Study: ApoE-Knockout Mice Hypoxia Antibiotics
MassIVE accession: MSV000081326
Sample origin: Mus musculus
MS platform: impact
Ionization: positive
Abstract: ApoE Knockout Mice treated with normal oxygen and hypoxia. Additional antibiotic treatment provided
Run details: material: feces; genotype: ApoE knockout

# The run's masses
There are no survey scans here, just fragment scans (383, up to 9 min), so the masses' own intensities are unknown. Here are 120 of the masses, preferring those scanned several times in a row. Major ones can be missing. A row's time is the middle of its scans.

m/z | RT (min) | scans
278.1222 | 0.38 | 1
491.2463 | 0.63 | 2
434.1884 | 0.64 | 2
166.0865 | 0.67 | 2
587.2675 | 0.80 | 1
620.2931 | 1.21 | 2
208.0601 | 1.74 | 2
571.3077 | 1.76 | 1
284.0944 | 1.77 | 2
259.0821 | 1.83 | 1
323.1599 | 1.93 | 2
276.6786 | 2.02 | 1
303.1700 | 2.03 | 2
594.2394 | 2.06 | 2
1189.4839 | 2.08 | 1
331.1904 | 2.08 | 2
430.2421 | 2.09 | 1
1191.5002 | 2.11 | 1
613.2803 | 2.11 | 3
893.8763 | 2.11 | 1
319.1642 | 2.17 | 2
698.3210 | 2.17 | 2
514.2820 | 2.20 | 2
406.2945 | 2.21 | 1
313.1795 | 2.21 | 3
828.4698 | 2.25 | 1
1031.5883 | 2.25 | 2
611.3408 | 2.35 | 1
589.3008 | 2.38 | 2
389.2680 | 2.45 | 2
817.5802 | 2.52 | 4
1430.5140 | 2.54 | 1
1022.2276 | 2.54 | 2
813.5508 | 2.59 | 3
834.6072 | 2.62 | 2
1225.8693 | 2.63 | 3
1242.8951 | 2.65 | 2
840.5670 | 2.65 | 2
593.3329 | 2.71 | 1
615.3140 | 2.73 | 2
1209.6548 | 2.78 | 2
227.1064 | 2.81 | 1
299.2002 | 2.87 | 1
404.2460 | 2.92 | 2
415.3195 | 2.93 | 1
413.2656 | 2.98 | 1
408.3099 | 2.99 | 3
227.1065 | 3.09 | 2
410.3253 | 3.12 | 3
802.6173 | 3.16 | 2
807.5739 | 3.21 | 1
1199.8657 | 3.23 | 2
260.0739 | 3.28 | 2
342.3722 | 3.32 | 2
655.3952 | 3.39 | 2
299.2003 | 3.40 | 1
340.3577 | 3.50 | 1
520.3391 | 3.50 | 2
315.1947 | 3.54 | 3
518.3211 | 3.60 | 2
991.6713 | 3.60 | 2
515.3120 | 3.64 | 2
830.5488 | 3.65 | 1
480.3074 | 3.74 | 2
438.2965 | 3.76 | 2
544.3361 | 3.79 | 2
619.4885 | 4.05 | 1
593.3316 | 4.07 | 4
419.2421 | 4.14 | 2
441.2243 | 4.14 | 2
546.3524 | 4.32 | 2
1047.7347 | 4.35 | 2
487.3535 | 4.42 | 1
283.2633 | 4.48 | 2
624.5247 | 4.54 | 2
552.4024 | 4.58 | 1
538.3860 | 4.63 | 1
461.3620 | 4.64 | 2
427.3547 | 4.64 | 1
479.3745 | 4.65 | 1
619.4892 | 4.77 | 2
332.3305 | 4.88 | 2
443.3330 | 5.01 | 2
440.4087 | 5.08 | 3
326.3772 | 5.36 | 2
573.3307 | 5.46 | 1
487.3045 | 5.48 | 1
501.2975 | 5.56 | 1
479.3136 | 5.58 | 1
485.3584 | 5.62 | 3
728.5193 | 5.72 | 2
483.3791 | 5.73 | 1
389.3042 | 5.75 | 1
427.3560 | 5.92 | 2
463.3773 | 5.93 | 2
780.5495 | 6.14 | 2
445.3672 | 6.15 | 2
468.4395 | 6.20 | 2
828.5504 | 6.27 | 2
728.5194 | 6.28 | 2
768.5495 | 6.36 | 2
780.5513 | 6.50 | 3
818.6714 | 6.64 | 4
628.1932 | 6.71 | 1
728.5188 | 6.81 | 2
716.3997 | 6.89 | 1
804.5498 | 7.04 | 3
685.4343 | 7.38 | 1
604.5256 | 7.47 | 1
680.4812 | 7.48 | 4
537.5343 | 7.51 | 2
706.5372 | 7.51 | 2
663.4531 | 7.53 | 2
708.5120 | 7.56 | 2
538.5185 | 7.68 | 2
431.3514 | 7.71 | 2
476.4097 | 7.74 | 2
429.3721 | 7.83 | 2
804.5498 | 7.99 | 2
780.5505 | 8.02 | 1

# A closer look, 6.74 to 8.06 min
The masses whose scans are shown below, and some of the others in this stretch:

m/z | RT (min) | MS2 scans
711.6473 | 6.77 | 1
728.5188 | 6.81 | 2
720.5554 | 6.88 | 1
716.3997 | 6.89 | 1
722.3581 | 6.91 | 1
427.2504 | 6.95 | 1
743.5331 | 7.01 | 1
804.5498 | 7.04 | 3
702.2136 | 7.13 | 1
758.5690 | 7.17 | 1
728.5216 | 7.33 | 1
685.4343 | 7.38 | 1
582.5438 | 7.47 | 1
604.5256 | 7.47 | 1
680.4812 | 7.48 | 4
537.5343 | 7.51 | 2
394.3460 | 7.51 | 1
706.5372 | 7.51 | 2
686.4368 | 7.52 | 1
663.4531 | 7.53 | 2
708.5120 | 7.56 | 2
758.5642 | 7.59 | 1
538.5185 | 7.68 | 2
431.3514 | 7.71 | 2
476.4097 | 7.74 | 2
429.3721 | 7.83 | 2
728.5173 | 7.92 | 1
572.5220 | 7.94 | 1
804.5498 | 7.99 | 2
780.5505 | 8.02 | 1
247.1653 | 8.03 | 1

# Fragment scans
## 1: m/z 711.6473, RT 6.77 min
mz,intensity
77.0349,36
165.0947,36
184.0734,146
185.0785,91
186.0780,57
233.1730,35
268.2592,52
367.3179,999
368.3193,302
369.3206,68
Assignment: Tentative composition C42H88NaO6+.
Peak formulas, by exact mass:
- 367.3179: C21H44NaO3+

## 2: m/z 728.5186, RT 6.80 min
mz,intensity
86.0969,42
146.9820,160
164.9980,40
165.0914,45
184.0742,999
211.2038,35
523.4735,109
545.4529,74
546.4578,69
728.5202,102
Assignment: Tentative composition C38H76NNaO8P+.

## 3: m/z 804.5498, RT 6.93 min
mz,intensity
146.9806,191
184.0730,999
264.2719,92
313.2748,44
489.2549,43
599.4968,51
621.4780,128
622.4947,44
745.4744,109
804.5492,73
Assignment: Likely formula C46H78NO8P ([M+H]+, ion C46H79NO8P+). Likely class: Glycerophospholipids. A better scan would help confirm this.
Peak formulas, by exact mass:
- 184.0730: C5H15NO4P+
- 622.4947: C37H69NO4P+ (loss of C9H10O4)
- 804.5492: precursor

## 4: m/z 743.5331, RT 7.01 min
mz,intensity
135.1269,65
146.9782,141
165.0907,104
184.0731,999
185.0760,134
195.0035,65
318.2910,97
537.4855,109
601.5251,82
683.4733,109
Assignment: Likely formula C40H72NO8P ([M+NH4]+, ion C40H76N2O8P+). Likely class: Glycerophospholipids.
Peak formulas, by exact mass:
- 165.0907: C10H13O2+
- 184.0731: C5H15NO4P+
- 537.4855: C34H65O4+
- 683.4733: C37H68N2O7P+ (loss of C3H8O)

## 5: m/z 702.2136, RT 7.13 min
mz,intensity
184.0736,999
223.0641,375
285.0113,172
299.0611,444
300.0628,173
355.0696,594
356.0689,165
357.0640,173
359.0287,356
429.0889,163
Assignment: Likely siloxane background ion.

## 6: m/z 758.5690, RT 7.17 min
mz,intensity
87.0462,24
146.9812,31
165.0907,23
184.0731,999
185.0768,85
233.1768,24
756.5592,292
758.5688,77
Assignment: Composition C42H81NO8P+; not identified further. Likely class: Glycerophospholipids. A better scan would help confirm this.
Peak formulas, by exact mass:
- 184.0731: C5H15NO4P+
- 758.5688: precursor

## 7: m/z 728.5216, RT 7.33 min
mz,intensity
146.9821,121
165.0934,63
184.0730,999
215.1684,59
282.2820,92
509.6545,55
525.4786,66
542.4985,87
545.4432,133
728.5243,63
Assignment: [M+H]+ of PC 32:3, C40H74NO8P.
Peak formulas, by exact mass:
- 184.0730: C5H15NO4P+
- 545.4432: C34H59NO4+•
- 728.5243: precursor

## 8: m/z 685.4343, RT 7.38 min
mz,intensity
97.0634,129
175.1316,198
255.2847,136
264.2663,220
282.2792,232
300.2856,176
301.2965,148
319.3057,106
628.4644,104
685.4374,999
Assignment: Tentative composition C42H63NaO4P+. Another ion of the same compound would help confirm this.

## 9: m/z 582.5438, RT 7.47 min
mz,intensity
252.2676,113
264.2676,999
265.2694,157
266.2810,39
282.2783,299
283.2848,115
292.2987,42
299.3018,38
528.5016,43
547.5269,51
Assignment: A weak lead: Cer 36:1;O3, C36H71NO4, [M+H]+.
Peak formulas, by exact mass:
- 252.2676: C17H34N+
- 264.2676: C18H34N+
- 282.2783: C18H36NO+
- 292.2987: C20H38N+

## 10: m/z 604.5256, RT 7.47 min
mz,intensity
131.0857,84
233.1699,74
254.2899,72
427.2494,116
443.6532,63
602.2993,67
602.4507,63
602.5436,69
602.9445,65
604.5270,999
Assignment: Appears at about the same time as scan 9, and the two masses fit one molecule, C36H71NO4, as [M+H]+ there and [M+Na]+ here. So this ion is probably C36H71NNaO4+.

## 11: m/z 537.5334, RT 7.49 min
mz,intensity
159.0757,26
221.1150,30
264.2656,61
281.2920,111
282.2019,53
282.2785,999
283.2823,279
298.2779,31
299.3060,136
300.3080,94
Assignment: Tentatively N-[2-(hexadecanoylamino)ethyl]hexadecanamide, CCCCCCCCCCCCCCCC(=O)NCCNC(=O)CCCCCCCCCCCCCCC or a related isomer (C34H68N2O2, [M+H]+). A better scan would help confirm this.
Peak formulas, by exact mass:
- 282.2785: C18H36NO+
- 299.3060: C18H39N2O+

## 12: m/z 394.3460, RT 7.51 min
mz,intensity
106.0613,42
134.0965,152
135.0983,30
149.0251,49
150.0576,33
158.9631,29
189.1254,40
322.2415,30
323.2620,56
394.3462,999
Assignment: Likely DODPA, CC(C)(C)CC(C)(C)c1ccc(Nc2ccc(C(C)(C)CC(C)(C)C)cc2)cc1 (C28H43N, [M+H]+).

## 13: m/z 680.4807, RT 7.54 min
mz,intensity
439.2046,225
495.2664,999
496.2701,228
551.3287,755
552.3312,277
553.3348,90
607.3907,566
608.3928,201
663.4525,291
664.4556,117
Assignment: [M+NH4]+ of C42H63O4P; best candidate, uncertain: Tris(2,4-di-tert-butylphenyl)phosphate, CC(C)(C)c1ccc(OP(=O)(Oc2ccc(C(C)(C)C)cc2C(C)(C)C)Oc2ccc(C(C)(C)C)cc2C(C)(C)C)c(C(C)(C)C)c1. Likely class: Organic phosphoric acids and derivatives.
Chance of each structure for C42H63O4P [M+NH4]+:
- Tris(2,4-di-tert-butylphenyl)phosphate, CC(C)(C)c1ccc(OP(=O)(Oc2ccc(C(C)(C)C)cc2C(C)(C)C)Oc2ccc(C(C)(C)C)cc2C(C)(C)C)c(C(C)(C)C)c1 (0.62)
- something else (0.38)
Peak formulas, by exact mass:
- 495.2664: C30H40O4P+ (loss of C12H27N)
- 551.3287: C34H48O4P+ (loss of C8H19N)
- 607.3907: C38H56O4P+ (loss of C4H11N)
- 663.4525: C42H64O4P+ (loss of NH3)

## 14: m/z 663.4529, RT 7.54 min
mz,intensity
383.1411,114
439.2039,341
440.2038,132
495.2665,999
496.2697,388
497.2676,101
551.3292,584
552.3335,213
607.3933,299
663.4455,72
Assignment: Elutes with scan 13, and together they fit one molecule, C42H63O4P, as [M+NH4]+ there and [M+H]+ here. Level 2: Tris(2,4-di-tert-butylphenyl)phosphate | C42H63O4P | [M+H]+ | c1(C(C)(C)C)cc(C(C)(C)C)ccc1OP(=O)(Oc1ccc(C(C)(C)C)cc1C(C)(C)C)Oc1ccc(C(C)(C)C)cc1C(C)(C)C. Compound class: Organic acids and derivatives > Organic phosphoric acids and derivatives.
Peak formulas, by exact mass:
- 383.1411: C22H24O4P+
- 439.2039: C26H32O4P+
- 495.2665: C30H40O4P+ (loss of C12H24)
- 551.3292: C34H48O4P+ (loss of C8H16)
- 663.4455: precursor

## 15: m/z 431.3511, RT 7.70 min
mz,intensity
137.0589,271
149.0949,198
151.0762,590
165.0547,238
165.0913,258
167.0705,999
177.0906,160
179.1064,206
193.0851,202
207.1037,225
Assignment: Tentative composition C28H47O3+.
Chance of each structure for C28H46O3 [M+H]+:
- CC1=C(C)C2=C(CCC(C)(CCCC(C)CCCC(C)CCCC(C)C)O2)C(=O)C1=O (0.11)
- CC(=CCC1=C(O)C(C)=C(C)C(=O)C1=O)CCCC(C)CCCC(C)CCCC(C)C (0.06)
- Cc1c(O)cc2c(c1C)OC(C)(CCCC(C)CCCC(C)CCCC(C)C)CC2=O (0.05)
- Cc1c(O)cc2c(c1C=O)OC(C)(CCCC(C)CCCC(C)CCCC(C)C)CC2 (0.03)
- something else (0.75)
Peak formulas, by exact mass:
- 137.0589: C8H9O2+
- 149.0949: C10H13O+
- 165.0547: C9H9O3+
- 165.0913: C10H13O2+
- 167.0705: C9H11O3+
- 177.0906: C11H13O2+
- 179.1064: C11H15O2+
- 193.0851: C11H13O3+

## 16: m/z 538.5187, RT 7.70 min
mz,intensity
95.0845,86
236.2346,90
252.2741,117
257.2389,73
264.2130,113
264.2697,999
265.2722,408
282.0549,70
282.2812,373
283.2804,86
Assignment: Composition C34H68NO3+; not identified further. A better scan would help confirm this.

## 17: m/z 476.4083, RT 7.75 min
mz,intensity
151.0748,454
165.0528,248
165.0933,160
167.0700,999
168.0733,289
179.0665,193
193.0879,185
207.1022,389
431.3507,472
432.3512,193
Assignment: Tentative composition C30H54NO3+. A better scan would help confirm this.

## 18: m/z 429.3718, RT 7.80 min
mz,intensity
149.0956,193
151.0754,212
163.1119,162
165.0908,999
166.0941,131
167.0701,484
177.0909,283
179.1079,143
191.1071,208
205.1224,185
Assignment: Tentative composition C29H49O2+.
Peak formulas, by exact mass:
- 149.0956: C10H13O+
- 151.0754: C9H11O2+
- 163.1119: C11H15O+
- 165.0908: C10H13O2+
- 177.0909: C11H13O2+
- 191.1071: C12H15O2+
- 205.1224: C13H17O2+

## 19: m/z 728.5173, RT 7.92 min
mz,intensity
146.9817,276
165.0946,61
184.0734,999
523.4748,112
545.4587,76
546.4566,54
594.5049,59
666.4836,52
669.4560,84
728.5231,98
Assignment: Tentative composition C38H76NNaO8P+. Likely class: Glycerophospholipids.
Peak formulas, by exact mass:
- 146.9817: C2H5NaO4P+
- 523.4748: C36H61NO+•
- 594.5049: C34H69NNaO5+ (loss of C4H7O3P)
- 728.5231: precursor

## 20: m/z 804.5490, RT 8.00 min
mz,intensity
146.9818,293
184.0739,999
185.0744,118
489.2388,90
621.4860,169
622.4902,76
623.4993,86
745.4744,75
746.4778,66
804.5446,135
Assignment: Likely the lipid PC 38:7 (C46H78NO8P, [M+H]+).
Peak formulas, by exact mass:
- 184.0739: C5H15NO4P+
- 489.2388: C27H38O6P+
- 623.4993: C34H72O7P+ (loss of C12H7NO)
- 804.5446: precursor

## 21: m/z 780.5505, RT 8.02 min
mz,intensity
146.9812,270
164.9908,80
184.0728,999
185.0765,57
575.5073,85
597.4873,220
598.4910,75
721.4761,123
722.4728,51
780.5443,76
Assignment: Tentative composition C42H80NNaO8P+. Likely class: Glycerophospholipids.
Peak formulas, by exact mass:
- 146.9812: C2H5NaO4P+
- 597.4873: C39H65O4+
- 721.4761: C39H71NaO8P+ (loss of C3H9N)
- 722.4728: C38H70NNaO8P+ (loss of C4H10)
- 780.5443: precursor

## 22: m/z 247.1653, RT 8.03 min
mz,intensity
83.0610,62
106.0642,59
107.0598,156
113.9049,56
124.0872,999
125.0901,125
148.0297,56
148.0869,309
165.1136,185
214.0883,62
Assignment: Tentative composition C12H19N6+.
Peak formulas, by exact mass:
- 83.0610: C4H7N2+ (loss of C8H12N4)
- 106.0642: C7H8N+ (loss of C5H11N5)
- 107.0598: C6H7N2+ (loss of C6H12N4)
- 124.0872: C6H10N3+ (loss of C6H9N3)
- 148.0869: C8H10N3+ (loss of C4H9N3)
- 165.1136: C8H13N4+ (loss of C4H6N2)

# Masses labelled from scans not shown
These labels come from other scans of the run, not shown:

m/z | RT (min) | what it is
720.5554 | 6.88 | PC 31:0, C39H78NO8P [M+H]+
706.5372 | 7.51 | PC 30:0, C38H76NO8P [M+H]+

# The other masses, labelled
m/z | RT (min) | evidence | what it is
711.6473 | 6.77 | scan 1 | tentatively C42H88NaO6+
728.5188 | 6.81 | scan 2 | tentatively C38H76NNaO8P+
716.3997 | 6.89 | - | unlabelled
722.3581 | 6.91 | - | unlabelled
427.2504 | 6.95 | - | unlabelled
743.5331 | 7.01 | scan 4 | probably C40H72NO8P [M+NH4]+
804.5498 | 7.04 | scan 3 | probably C46H78NO8P [M+H]+
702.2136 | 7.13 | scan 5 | probably a siloxane background ion
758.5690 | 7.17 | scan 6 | probably C42H81NO8P+
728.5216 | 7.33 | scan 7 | PC 32:3, C40H74NO8P [M+H]+
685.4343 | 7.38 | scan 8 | tentatively C42H63NaO4P+
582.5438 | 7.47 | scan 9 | tentatively Cer 36:1;O3, C36H71NO4 [M+H]+
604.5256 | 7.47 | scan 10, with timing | probably [M+Na]+ of the molecule that gives 582.5438 (tentatively Cer 36:1;O3)
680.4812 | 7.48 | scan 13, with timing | probably [M+NH4]+ of the molecule that gives 663.4531 (putatively Tris(2,4-di-tert-butylphenyl)phosphate), usually a lab contaminant
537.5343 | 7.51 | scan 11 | tentatively N-[2-(hexadecanoylamino)ethyl]hexadecanamide or an isomer, C34H68N2O2 [M+H]+, usually a lab contaminant
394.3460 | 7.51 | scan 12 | likely DODPA, C28H43N [M+H]+, usually a lab contaminant
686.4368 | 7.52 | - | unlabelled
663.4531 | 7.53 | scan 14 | putatively Tris(2,4-di-tert-butylphenyl)phosphate, C42H63O4P [M+H]+, usually a lab contaminant
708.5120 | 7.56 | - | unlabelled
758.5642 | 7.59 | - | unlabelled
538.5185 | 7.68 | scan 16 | probably C34H68NO3+
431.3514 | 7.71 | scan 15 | tentatively C28H47O3+
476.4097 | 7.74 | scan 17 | tentatively C30H54NO3+
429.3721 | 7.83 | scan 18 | tentatively C29H49O2+
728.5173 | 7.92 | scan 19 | tentatively C38H76NNaO8P+
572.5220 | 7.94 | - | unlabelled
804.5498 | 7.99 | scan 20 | likely PC 38:7, C46H78NO8P [M+H]+
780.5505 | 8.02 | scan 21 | tentatively C42H80NNaO8P+
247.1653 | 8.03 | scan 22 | tentatively C12H19N6+

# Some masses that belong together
- At 7.47 min, 2 masses probably come from one molecule, tentatively Cer 36:1;O3 (C36H71NO4): 582.5438 [M+H]+ and 604.5256 [M+Na]+.
- At 7.53 min, 2 masses probably come from one molecule, putatively Tris(2,4-di-tert-butylphenyl)phosphate (C42H63O4P), usually a lab contaminant: 663.4531 [M+H]+ and 680.4812 [M+NH4]+.